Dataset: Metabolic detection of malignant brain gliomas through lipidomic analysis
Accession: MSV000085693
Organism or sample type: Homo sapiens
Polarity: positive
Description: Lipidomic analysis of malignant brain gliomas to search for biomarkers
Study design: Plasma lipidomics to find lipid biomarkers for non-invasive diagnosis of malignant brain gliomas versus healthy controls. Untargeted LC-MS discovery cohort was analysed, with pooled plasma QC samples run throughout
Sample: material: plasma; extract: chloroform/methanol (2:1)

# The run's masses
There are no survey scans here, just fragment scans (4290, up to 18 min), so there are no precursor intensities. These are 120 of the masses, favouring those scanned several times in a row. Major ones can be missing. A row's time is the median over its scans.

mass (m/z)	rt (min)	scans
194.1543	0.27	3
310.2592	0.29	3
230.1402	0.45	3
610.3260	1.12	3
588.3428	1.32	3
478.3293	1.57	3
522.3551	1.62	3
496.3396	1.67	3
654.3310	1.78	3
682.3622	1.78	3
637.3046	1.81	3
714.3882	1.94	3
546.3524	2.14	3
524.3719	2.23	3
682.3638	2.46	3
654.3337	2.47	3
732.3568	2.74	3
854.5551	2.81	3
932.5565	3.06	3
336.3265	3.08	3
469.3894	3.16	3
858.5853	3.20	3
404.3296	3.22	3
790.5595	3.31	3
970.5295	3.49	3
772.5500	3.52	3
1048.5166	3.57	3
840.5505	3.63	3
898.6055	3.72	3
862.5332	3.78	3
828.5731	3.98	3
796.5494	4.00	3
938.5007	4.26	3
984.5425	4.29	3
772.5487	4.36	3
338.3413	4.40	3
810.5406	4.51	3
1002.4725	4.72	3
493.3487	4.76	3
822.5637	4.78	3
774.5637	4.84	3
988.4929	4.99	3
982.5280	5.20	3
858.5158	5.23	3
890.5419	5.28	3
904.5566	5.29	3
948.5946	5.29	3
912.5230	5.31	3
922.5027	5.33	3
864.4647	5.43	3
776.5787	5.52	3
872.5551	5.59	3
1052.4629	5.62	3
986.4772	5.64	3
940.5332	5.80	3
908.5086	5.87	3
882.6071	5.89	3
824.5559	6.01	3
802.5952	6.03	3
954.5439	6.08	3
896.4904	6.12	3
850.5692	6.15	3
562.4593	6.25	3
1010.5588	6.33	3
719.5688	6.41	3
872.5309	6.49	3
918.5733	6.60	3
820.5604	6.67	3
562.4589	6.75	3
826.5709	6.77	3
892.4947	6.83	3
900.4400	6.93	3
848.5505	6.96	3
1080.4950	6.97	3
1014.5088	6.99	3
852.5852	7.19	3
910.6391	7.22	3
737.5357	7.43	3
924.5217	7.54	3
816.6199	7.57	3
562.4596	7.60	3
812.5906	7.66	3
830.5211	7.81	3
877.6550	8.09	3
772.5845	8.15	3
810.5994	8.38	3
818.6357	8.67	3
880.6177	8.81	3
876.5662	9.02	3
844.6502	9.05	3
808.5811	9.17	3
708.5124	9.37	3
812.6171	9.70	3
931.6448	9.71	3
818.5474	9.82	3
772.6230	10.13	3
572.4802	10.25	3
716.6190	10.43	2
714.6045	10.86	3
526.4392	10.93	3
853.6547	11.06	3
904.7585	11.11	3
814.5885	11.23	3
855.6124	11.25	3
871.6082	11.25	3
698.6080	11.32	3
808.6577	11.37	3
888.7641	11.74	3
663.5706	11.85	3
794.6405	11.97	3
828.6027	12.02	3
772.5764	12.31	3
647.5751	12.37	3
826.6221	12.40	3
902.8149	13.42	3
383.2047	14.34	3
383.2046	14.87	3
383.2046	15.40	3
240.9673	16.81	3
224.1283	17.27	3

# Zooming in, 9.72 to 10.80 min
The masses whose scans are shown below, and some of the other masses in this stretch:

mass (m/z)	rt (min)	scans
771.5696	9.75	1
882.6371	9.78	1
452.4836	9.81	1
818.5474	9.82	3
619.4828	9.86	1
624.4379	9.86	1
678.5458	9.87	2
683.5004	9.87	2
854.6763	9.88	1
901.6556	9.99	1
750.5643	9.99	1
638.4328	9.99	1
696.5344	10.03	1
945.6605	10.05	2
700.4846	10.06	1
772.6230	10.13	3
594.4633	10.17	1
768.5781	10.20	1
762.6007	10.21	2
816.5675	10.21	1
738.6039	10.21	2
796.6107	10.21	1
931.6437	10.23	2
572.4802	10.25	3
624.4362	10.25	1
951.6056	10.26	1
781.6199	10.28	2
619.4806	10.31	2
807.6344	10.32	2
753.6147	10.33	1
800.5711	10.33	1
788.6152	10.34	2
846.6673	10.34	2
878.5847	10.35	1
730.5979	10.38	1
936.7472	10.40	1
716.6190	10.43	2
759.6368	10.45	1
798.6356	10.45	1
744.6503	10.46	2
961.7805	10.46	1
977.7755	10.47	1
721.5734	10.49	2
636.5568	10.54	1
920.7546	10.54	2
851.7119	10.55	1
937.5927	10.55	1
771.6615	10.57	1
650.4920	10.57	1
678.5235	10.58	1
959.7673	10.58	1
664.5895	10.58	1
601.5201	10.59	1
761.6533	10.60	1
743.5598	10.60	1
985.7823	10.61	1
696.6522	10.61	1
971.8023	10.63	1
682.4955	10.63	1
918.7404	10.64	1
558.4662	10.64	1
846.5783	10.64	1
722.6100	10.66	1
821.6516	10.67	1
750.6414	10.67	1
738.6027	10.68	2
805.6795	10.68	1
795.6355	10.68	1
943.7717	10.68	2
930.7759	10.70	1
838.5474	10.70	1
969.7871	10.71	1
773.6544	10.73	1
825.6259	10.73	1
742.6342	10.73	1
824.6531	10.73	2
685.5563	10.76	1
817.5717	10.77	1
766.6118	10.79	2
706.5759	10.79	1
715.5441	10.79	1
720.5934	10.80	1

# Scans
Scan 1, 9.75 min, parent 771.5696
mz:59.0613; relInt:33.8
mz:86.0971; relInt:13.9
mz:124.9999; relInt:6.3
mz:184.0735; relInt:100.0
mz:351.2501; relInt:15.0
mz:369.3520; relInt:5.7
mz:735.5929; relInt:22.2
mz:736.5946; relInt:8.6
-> Mass differences fit HCl to 735.5929. By mass alone: 86.0971 C5H12N+, 59.0613 C2H7N2+. No formula scored well. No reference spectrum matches.

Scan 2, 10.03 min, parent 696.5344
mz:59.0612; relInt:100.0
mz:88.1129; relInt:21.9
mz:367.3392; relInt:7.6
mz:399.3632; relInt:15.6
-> By mass alone: 88.1129 C5H14N+, 59.0612 C2H7N2+. No formula scored well. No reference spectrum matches.

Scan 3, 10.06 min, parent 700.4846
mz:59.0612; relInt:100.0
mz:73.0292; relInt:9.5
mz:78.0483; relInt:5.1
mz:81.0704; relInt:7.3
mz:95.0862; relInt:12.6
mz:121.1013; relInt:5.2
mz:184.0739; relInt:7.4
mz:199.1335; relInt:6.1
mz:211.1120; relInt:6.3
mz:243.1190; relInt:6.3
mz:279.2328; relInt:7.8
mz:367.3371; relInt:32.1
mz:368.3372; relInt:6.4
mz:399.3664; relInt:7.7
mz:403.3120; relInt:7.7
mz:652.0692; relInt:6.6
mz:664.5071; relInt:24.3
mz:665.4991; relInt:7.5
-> By mass alone: 121.1013 C9H13+, 95.0862 C7H11+, 81.0704 C6H9+, 73.0292 C3H5O2+, 59.0612 C2H7N2+. No formula scored well. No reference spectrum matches.

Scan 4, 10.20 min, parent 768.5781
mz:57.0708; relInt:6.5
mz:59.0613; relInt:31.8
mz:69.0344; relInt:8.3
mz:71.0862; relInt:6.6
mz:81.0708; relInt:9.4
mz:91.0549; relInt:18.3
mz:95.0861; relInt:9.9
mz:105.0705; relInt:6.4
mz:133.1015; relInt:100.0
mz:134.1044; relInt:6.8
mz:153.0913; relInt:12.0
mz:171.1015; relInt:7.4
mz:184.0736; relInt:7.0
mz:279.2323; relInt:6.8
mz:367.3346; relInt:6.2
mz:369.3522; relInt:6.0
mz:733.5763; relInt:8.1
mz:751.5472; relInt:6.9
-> By mass alone: 133.1015 C10H13+, 105.0705 C8H9+, 95.0861 C7H11+, 91.0549 C7H7+, 81.0708 C6H9+, 71.0862 C5H11+, 69.0344 C4H5O+, 59.0613 C2H7N2+, 57.0708 C4H9+. Commonly read as 91.0549 (benzyl or tropylium), though other structures fit. No formula scored well. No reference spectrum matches.

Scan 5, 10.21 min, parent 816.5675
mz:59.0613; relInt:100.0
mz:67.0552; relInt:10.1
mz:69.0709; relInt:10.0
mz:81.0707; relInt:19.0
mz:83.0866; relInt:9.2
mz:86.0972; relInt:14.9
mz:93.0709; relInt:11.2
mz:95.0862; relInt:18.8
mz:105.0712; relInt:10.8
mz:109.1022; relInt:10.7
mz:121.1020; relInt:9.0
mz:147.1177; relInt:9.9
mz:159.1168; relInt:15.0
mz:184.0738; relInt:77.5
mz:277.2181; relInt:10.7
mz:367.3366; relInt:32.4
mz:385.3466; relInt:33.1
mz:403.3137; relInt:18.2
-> By mass alone: 159.1168 C12H15+, 147.1177 C11H15+, 121.1020 C9H13+, 109.1022 C8H13+, 105.0712 C8H9+, 95.0862 C7H11+, 93.0709 C7H9+, 86.0972 C5H12N+, 83.0866 C6H11+, 81.0707 C6H9+, 69.0709 C5H9+, 67.0552 C5H7+, 59.0613 C2H7N2+. No formula scored well. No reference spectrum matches.

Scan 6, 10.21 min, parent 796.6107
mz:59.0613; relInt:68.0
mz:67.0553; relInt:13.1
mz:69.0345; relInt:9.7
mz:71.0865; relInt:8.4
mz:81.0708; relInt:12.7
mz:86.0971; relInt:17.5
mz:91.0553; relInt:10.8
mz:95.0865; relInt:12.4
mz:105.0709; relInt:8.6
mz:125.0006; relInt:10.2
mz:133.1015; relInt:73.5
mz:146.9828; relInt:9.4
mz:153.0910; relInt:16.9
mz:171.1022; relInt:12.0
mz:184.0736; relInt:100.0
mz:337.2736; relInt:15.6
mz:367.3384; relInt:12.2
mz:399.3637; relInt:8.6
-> By mass alone: 133.1015 C10H13+, 105.0709 C8H9+, 95.0865 C7H11+, 91.0553 C7H7+, 86.0971 C5H12N+, 81.0708 C6H9+, 71.0865 C5H11+, 69.0345 C4H5O+, 67.0553 C5H7+, 59.0613 C2H7N2+. No formula scored well. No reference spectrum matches.

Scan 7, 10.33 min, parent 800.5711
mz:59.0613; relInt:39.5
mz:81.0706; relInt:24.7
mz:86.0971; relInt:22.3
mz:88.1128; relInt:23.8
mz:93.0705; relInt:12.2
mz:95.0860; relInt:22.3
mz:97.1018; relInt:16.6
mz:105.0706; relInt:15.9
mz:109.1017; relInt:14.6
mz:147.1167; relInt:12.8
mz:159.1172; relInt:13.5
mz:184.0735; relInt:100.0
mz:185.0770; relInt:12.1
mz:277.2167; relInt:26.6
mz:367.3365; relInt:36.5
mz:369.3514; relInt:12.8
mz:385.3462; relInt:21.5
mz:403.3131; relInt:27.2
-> By mass alone: 159.1172 C12H15+, 147.1167 C11H15+, 109.1017 C8H13+, 105.0706 C8H9+, 97.1018 C7H13+, 95.0860 C7H11+, 93.0705 C7H9+, 88.1128 C5H14N+, 86.0971 C5H12N+, 81.0706 C6H9+, 59.0613 C2H7N2+. No formula scored well. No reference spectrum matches.

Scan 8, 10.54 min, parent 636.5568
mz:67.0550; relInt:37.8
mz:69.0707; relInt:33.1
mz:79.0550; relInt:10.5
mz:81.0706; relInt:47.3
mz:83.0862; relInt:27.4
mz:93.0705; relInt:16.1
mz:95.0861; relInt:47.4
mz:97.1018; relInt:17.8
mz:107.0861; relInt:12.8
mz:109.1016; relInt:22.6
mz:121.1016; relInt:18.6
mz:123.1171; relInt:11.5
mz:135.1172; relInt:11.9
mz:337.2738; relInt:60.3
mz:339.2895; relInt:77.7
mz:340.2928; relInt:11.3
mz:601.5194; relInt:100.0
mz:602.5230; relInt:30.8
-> Level 3: DG 18:1_18:2 | C39H70O5 | [M+NH4]+.
Assigned peaks: 601.5194 = C39H69O4+ (loss of H2O + NH3) | 339.2895 = C21H39O3+ | 337.2738 = C21H37O3+ | 135.1172 = C10H15+ | 123.1171 = C9H15+ | 121.1016 = C9H13+ | 109.1016 = C8H13+ | 107.0861 = C8H11+ | 97.1018 = C7H13+ | 95.0861 = C7H11+ | 93.0705 = C7H9+ | 83.0862 = C6H11+ | 81.0706 = C6H9+ | 79.0550 = C6H7+ | 69.0707 = C5H9+ | 67.0550 = C5H7+

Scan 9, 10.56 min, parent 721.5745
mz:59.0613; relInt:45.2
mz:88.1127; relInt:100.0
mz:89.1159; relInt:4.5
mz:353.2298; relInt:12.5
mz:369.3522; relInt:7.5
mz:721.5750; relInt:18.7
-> Ion formula probably C47H77O5+. Another ion of the same compound would help confirm this. Some main peaks are unassigned, so the spectrum may be mixed.

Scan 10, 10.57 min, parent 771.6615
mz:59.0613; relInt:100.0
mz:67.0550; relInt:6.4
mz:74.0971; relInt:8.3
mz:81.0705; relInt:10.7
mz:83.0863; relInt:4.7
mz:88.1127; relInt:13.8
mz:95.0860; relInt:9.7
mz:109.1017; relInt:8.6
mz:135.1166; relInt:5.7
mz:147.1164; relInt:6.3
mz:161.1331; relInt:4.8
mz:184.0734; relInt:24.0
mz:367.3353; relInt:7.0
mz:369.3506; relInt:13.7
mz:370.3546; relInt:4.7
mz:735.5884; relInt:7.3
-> By mass alone: 109.1017 C8H13+, 95.0860 C7H11+, 88.1127 C5H14N+, 81.0705 C6H9+, 74.0971 C4H12N+, 67.0550 C5H7+, 59.0613 C2H7N2+. No formula scored well. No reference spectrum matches.

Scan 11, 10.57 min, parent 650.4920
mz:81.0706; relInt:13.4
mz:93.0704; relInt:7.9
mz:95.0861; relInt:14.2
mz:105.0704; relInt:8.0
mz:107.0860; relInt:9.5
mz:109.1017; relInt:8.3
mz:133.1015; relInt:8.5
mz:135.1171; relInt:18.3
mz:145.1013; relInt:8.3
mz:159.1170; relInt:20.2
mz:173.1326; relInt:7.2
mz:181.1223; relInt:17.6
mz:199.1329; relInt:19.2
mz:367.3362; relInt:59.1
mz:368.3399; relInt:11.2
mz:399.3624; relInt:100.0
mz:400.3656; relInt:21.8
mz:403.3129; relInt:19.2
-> By mass alone: 159.1170 C12H15+, 145.1013 C11H13+, 135.1171 C10H15+, 133.1015 C10H13+, 109.1017 C8H13+, 107.0860 C8H11+, 105.0704 C8H9+, 95.0861 C7H11+, 93.0704 C7H9+, 81.0706 C6H9+. No formula scored well. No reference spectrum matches.

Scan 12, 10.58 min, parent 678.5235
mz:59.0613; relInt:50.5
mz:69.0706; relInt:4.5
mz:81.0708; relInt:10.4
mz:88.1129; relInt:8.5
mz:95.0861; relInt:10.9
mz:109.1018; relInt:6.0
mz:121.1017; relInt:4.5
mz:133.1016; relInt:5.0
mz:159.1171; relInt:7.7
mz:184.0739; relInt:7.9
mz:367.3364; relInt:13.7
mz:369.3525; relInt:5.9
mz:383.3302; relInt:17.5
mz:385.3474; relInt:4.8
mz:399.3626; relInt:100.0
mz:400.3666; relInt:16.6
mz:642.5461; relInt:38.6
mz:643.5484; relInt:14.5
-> By mass alone: 159.1171 C12H15+, 133.1016 C10H13+, 109.1018 C8H13+, 95.0861 C7H11+, 88.1129 C5H14N+, 81.0708 C6H9+, 59.0613 C2H7N2+. No formula scored well. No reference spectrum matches.

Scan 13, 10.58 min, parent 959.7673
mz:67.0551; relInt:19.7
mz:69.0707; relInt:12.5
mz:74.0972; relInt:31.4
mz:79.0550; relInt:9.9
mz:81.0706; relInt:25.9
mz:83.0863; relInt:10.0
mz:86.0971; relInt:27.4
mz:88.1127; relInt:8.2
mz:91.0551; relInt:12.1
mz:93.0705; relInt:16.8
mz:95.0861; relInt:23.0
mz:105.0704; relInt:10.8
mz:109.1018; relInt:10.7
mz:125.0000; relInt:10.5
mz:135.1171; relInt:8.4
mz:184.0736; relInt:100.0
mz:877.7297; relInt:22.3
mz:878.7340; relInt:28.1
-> By mass alone: 135.1171 C10H15+, 109.1018 C8H13+, 105.0704 C8H9+, 95.0861 C7H11+, 93.0705 C7H9+, 91.0551 C7H7+, 88.1127 C5H14N+, 86.0971 C5H12N+, 83.0863 C6H11+, 81.0706 C6H9+, 79.0550 C6H7+, 74.0972 C4H12N+, 69.0707 C5H9+, 67.0551 C5H7+. No formula scored well. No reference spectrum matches.

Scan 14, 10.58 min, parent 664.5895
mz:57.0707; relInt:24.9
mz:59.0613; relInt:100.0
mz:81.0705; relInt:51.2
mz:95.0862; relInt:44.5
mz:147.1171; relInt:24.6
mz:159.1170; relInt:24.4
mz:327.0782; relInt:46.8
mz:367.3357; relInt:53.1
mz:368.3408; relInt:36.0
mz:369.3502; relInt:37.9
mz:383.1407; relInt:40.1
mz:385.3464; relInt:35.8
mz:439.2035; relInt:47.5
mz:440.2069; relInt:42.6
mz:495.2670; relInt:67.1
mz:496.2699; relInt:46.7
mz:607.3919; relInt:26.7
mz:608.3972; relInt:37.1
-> Ion formula probably C41H78NO5+. The call may need more than this one scan. Some main peaks are unassigned, so the spectrum may be mixed.

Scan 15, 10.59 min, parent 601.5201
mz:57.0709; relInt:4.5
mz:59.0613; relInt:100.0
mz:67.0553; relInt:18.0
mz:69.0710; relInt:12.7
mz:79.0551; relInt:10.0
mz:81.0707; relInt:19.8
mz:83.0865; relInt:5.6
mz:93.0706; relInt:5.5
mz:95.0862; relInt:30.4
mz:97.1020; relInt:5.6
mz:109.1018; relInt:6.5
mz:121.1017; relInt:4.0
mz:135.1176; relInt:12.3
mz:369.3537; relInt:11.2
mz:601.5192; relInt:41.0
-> Comes out with scan 8, and together they fit one molecule, C39H70O5, as [M+NH4]+ there and [M+H-H2O]+ here. Without that clue: By mass alone: 135.1176 C10H15+, 109.1018 C8H13+, 97.1020 C7H13+, 95.0862 C7H11+, 93.0706 C7H9+, 83.0865 C6H11+, 81.0707 C6H9+, 79.0551 C6H7+, 69.0710 C5H9+, 67.0553 C5H7+, 59.0613 C2H7N2+. No formula scored well. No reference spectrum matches.

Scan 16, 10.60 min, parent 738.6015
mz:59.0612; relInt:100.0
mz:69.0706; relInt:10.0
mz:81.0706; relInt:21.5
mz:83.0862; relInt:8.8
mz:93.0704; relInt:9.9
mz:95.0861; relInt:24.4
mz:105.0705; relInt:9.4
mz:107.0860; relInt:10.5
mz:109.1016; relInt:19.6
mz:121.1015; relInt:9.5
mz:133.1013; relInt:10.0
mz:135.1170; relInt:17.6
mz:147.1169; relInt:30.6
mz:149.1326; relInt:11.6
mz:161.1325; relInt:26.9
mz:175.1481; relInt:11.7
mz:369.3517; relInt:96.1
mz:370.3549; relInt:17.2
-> Ion formula C47H80NO5+; adduct and structure open. Class: Steroids and steroid derivatives.
Assigned peaks: 369.3517 = C27H45+ | 175.1481 = C13H19+ | 161.1325 = C12H17+ | 149.1326 = C11H17+ | 147.1169 = C11H15+ | 135.1170 = C10H15+ | 133.1013 = C10H13+ | 121.1015 = C9H13+ | 109.1016 = C8H13+ | 107.0860 = C8H11+ | 105.0705 = C8H9+ | 95.0861 = C7H11+ | 93.0704 = C7H9+ | 83.0862 = C6H11+ | 81.0706 = C6H9+ | 69.0706 = C5H9+

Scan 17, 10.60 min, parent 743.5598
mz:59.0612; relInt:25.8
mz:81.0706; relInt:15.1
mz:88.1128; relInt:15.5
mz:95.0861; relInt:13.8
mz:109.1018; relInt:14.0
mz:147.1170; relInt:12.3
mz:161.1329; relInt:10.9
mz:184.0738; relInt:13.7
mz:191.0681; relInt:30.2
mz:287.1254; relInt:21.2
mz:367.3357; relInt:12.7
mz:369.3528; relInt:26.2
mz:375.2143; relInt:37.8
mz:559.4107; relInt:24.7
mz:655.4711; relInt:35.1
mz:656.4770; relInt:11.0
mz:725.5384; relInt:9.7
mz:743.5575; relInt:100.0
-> By mass alone: 161.1329 C12H17+, 147.1170 C11H15+, 109.1018 C8H13+, 95.0861 C7H11+, 88.1128 C5H14N+, 81.0706 C6H9+, 59.0612 C2H7N2+. No formula scored well. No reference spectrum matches.

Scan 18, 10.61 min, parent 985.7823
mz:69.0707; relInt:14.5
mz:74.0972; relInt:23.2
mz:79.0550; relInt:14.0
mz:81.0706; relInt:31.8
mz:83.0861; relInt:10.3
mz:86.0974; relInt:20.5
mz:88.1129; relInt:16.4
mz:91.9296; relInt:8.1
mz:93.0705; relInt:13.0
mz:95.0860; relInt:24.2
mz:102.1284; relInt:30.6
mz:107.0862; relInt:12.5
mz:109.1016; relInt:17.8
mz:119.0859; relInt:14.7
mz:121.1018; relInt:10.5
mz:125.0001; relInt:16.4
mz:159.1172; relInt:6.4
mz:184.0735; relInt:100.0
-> By mass alone: 159.1172 C12H15+, 121.1018 C9H13+, 119.0859 C9H11+, 109.1016 C8H13+, 107.0862 C8H11+, 102.1284 C6H16N+, 95.0860 C7H11+, 93.0705 C7H9+, 88.1129 C5H14N+, 86.0974 C5H12N+, 83.0861 C6H11+, 81.0706 C6H9+, 79.0550 C6H7+, 74.0972 C4H12N+, 69.0707 C5H9+. No formula scored well. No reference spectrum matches.

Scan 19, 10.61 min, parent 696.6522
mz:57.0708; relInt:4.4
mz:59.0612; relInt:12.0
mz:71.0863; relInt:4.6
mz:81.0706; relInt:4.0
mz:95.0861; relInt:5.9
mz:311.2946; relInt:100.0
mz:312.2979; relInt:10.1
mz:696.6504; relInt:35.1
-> Ranked ion formulas (unconfirmed): C43H86NO5+ 0.60. Under C43H86NO5+: fragments: 311.2946 C20H39O2+, 95.0861 C7H11+, 81.0706 C6H9+, 71.0863 C5H11+, 57.0708 C4H9+. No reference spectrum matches.

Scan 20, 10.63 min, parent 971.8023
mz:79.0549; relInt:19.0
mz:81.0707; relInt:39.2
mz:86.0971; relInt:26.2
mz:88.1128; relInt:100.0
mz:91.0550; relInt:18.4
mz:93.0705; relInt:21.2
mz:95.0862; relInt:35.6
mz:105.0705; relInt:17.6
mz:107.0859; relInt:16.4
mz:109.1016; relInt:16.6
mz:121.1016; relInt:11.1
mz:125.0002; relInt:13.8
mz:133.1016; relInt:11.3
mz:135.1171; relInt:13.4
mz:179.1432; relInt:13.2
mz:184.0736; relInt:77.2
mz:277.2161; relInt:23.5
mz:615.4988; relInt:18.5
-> By mass alone: 135.1171 C10H15+, 133.1016 C10H13+, 121.1016 C9H13+, 109.1016 C8H13+, 107.0859 C8H11+, 105.0705 C8H9+, 95.0862 C7H11+, 93.0705 C7H9+, 91.0550 C7H7+, 88.1128 C5H14N+, 86.0971 C5H12N+, 81.0707 C6H9+, 79.0549 C6H7+. Commonly read as 91.0550 (benzyl or tropylium), though other structures fit. No formula scored well. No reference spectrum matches.

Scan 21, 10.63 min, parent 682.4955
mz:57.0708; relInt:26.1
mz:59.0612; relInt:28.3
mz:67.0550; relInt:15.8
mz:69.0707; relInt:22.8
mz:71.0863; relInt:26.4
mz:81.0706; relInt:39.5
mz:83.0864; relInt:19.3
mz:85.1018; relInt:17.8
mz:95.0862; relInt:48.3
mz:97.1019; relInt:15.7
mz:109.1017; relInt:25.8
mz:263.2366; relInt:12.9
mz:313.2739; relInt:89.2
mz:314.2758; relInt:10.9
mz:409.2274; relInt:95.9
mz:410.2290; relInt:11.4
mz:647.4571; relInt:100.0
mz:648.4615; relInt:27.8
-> By mass alone: 109.1017 C8H13+, 97.1019 C7H13+, 95.0862 C7H11+, 85.1018 C6H13+, 83.0864 C6H11+, 81.0706 C6H9+, 71.0863 C5H11+, 69.0707 C5H9+, 67.0550 C5H7+, 59.0612 C2H7N2+, 57.0708 C4H9+. No formula scored well. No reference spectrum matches.

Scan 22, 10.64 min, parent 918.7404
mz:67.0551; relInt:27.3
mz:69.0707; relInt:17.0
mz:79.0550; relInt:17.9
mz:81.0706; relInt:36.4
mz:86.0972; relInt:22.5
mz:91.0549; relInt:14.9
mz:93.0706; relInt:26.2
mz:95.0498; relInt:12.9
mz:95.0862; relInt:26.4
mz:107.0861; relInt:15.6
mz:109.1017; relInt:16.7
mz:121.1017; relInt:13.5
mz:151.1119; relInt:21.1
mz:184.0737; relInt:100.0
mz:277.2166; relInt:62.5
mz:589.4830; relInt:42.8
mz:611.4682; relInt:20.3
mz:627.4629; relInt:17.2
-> By mass alone: 121.1017 C9H13+, 109.1017 C8H13+, 107.0861 C8H11+, 95.0862 C7H11+, 93.0706 C7H9+, 91.0549 C7H7+, 86.0972 C5H12N+, 81.0706 C6H9+, 79.0550 C6H7+, 69.0707 C5H9+, 67.0551 C5H7+. No formula scored well. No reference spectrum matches.

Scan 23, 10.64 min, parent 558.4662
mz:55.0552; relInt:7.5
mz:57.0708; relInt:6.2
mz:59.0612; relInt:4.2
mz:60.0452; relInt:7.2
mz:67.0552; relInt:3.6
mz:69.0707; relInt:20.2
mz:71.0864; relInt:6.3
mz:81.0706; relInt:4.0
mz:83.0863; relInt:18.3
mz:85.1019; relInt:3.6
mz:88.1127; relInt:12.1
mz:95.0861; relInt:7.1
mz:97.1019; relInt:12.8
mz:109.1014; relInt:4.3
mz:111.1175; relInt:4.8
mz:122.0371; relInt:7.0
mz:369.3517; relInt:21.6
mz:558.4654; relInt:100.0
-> By mass alone: 111.1175 C8H15+, 109.1014 C8H13+, 97.1019 C7H13+, 95.0861 C7H11+, 88.1127 C5H14N+, 85.1019 C6H13+, 83.0863 C6H11+, 81.0706 C6H9+, 71.0864 C5H11+, 69.0707 C5H9+, 67.0552 C5H7+, 60.0452 C2H6NO+, 59.0612 C2H7N2+, 57.0708 C4H9+, 55.0552 C4H7+. Ranked ion formulas (unconfirmed): C39H60NO+ 0.40. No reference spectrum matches.

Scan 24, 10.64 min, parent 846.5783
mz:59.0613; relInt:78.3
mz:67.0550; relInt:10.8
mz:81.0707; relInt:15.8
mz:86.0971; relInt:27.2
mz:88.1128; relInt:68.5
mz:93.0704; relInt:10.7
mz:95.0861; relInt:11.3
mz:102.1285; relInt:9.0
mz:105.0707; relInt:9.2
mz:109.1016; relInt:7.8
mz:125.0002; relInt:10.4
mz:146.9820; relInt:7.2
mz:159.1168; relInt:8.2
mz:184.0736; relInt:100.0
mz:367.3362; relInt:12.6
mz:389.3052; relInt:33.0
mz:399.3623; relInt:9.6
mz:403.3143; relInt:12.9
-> By mass alone: 159.1168 C12H15+, 109.1016 C8H13+, 105.0707 C8H9+, 102.1285 C6H16N+, 95.0861 C7H11+, 93.0704 C7H9+, 88.1128 C5H14N+, 86.0971 C5H12N+, 81.0707 C6H9+, 67.0550 C5H7+, 59.0613 C2H7N2+. No formula scored well. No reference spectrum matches.

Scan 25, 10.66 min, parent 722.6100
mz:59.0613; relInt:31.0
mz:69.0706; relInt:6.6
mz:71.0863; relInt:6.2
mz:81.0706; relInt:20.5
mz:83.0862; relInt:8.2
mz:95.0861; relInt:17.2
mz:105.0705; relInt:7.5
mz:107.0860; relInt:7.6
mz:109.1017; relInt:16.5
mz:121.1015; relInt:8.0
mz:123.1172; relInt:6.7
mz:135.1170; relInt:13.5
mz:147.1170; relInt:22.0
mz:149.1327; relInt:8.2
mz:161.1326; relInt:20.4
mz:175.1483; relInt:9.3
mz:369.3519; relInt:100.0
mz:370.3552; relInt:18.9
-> Probably CE 20:4;O2, C47H76O4, as [M+NH4]+.
Assigned peaks: 369.3519 = C27H45+ | 175.1483 = C13H19+ | 161.1326 = C12H17+ | 149.1327 = C11H17+ | 147.1170 = C11H15+ | 135.1170 = C10H15+ | 123.1172 = C9H15+ | 121.1015 = C9H13+ | 109.1017 = C8H13+ | 107.0860 = C8H11+ | 105.0705 = C8H9+ | 95.0861 = C7H11+ | 83.0862 = C6H11+ | 81.0706 = C6H9+ | 71.0863 = C5H11+ | 69.0706 = C5H9+

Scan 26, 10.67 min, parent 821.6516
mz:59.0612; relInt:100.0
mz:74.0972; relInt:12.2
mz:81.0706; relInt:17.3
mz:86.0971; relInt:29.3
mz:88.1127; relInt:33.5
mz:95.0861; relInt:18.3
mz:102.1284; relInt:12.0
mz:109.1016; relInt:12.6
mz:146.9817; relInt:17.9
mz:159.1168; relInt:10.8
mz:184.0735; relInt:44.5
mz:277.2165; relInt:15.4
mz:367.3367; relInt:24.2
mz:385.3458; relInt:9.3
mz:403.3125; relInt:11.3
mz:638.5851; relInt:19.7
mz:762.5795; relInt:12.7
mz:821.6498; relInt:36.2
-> A weak lead: SM 41:2;O2, C46H91N2O6P, [M+Na]+.
Assigned peaks: 821.6498 = C46H91N2NaO6P+ precursor | 762.5795 = C43H82NNaO6P+ (loss of C3H9N) | 159.1168 = C12H15+ | 109.1016 = C8H13+ | 102.1284 = C6H16N+ | 95.0861 = C7H11+ | 88.1127 = C5H14N+ | 86.0971 = C5H12N+ | 81.0706 = C6H9+ | 74.0972 = C4H12N+ | 59.0612 = C2H7N2+

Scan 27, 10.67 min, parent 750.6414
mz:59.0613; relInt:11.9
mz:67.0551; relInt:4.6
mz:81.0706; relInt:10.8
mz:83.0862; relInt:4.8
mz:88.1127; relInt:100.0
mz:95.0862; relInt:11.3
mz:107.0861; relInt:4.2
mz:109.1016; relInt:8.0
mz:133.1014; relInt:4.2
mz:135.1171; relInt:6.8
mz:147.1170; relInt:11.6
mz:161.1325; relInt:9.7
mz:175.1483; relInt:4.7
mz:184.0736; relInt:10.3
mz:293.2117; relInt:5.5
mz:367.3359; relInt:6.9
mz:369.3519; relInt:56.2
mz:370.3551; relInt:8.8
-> Ion formula probably C49H84NO4+.
Assigned peaks: 369.3519 = C27H45+ | 367.3359 = C27H43+ | 293.2117 = C18H29O3+ | 175.1483 = C13H19+ | 161.1325 = C12H17+ | 147.1170 = C11H15+ | 135.1171 = C10H15+ | 133.1014 = C10H13+ | 109.1016 = C8H13+ | 107.0861 = C8H11+ | 95.0862 = C7H11+ | 83.0862 = C6H11+ | 81.0706 = C6H9+ | 67.0551 = C5H7+

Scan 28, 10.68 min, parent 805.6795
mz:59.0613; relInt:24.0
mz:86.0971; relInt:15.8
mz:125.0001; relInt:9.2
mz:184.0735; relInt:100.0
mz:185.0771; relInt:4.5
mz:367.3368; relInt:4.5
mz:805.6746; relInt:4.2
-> Ion formula probably C45H94N2O7P+.
Assigned peaks: 805.6746 = C45H94N2O7P+ precursor | 367.3368 = C27H43+ | 125.0001 = C2H6O4P+ | 86.0971 = C5H12N+ | 59.0613 = C2H7N2+

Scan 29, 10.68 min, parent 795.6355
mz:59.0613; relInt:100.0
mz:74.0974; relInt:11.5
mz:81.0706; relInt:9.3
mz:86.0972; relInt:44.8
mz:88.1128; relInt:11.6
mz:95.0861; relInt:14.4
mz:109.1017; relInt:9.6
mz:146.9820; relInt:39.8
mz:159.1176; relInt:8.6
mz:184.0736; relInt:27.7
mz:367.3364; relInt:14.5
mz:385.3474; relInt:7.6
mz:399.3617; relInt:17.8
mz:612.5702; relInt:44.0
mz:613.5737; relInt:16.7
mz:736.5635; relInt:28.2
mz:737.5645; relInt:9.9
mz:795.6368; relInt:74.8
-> Probably SM 39:1;O2, C44H89N2O6P, as [M+Na]+.
Assigned peaks: 795.6368 = C44H89N2NaO6P+ precursor | 736.5635 = C41H80NNaO6P+ (loss of C3H9N) | 159.1176 = C12H15+ | 146.9820 = C2H5NaO4P+ | 109.1017 = C8H13+ | 95.0861 = C7H11+ | 88.1128 = C5H14N+ | 86.0972 = C5H12N+ | 81.0706 = C6H9+ | 74.0974 = C4H12N+ | 59.0613 = C2H7N2+

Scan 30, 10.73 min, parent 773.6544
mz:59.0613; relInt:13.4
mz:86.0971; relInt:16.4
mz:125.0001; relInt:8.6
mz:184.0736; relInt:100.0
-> Comes out with scan 29, and together they fit one molecule, C44H89N2O6P, as [M+Na]+ there and [M+H]+ here. Lipid: SM 39:1;O2 (C44H89N2O6P, [M+H]+).
Assigned peaks: 125.0001 = C2H6O4P+ | 86.0971 = C5H12N+ | 59.0613 = C2H7N2+

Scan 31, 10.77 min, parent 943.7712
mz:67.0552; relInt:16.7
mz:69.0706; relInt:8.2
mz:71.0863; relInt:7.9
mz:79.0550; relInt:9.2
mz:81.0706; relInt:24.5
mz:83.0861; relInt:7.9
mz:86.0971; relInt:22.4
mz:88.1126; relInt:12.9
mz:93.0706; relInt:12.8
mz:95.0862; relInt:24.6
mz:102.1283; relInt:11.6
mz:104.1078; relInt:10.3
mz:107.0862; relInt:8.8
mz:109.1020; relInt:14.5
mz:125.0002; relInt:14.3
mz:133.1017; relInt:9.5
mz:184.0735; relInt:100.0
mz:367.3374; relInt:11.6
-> By mass alone: 133.1017 C10H13+, 109.1020 C8H13+, 107.0862 C8H11+, 104.1078 C5H14NO+, 102.1283 C6H16N+, 95.0862 C7H11+, 93.0706 C7H9+, 88.1126 C5H14N+, 86.0971 C5H12N+, 83.0861 C6H11+, 81.0706 C6H9+, 79.0550 C6H7+, 71.0863 C5H11+, 69.0706 C5H9+, 67.0552 C5H7+. No formula scored well. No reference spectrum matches.

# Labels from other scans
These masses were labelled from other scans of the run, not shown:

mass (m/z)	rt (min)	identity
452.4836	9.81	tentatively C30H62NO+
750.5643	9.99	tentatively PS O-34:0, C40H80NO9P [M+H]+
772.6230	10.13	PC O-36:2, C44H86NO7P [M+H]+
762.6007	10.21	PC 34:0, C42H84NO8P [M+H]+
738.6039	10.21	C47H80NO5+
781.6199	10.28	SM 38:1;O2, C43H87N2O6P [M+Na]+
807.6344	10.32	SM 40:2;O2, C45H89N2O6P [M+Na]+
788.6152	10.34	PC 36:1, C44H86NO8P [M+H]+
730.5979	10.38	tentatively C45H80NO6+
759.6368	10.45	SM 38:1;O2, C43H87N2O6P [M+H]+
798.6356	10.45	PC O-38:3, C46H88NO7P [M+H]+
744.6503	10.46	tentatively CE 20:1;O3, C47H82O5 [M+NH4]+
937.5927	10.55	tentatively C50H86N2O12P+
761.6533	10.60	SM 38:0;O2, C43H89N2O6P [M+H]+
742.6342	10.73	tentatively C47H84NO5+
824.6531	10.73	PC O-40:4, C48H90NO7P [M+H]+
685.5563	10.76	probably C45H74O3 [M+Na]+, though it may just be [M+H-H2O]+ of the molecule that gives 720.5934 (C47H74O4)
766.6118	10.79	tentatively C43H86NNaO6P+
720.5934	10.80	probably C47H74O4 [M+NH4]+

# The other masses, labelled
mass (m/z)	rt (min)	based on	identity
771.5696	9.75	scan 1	no label
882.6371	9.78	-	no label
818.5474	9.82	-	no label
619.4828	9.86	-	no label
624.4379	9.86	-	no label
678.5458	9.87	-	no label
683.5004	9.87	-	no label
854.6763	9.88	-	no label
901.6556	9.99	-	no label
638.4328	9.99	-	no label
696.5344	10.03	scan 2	no label
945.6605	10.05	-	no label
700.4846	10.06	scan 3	no label
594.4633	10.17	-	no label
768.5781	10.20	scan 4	no label
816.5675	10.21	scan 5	no label
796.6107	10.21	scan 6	no label
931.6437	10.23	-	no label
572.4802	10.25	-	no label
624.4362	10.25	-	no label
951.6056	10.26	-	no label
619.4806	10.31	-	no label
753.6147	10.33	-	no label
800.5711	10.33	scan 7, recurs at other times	no label (perhaps background, or a peak's tail)
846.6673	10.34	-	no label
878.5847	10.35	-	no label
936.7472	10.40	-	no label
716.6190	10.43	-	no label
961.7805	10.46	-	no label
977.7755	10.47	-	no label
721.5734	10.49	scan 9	tentatively C47H77O5+ (the spectrum may be mixed)
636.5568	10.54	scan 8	DG 18:1_18:2, C39H70O5 [M+NH4]+
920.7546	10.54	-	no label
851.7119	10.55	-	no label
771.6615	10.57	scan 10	no label
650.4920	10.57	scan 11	no label
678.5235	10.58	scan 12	no label
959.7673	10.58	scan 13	no label
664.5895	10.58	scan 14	tentatively C41H78NO5+ (the spectrum may be mixed)
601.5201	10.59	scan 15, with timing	probably [M+H-H2O]+ of the molecule that gives 636.5568 (DG 18:1_18:2)
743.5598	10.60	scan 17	no label
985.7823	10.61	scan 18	no label
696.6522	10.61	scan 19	no label
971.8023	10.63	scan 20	no label
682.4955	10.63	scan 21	no label
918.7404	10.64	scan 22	no label
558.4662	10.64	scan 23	no label
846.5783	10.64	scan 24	no label
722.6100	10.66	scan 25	likely CE 20:4;O2, C47H76O4 [M+NH4]+
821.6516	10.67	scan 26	tentatively SM 41:2;O2, C46H91N2O6P [M+Na]+
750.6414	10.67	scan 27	tentatively C49H84NO4+
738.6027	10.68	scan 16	C47H80NO5+
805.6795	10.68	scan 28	tentatively C45H94N2O7P+
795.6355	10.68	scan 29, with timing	probably [M+Na]+ of the molecule that gives 773.6544 (SM 39:1;O2)
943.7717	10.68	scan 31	no label
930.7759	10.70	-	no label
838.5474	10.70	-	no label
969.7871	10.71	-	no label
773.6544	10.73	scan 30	SM 39:1;O2, C44H89N2O6P [M+H]+
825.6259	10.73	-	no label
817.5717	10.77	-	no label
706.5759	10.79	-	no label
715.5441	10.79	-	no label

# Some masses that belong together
- At 10.54 min, 2 masses probably come from one molecule, DG 18:1_18:2 (C39H70O5): 636.5568 [M+NH4]+ and 601.5201 [M+H-H2O]+.
- At 10.73 min, 2 masses probably come from one molecule, SM 39:1;O2 (C44H89N2O6P): 773.6544 [M+H]+ and 795.6355 [M+Na]+.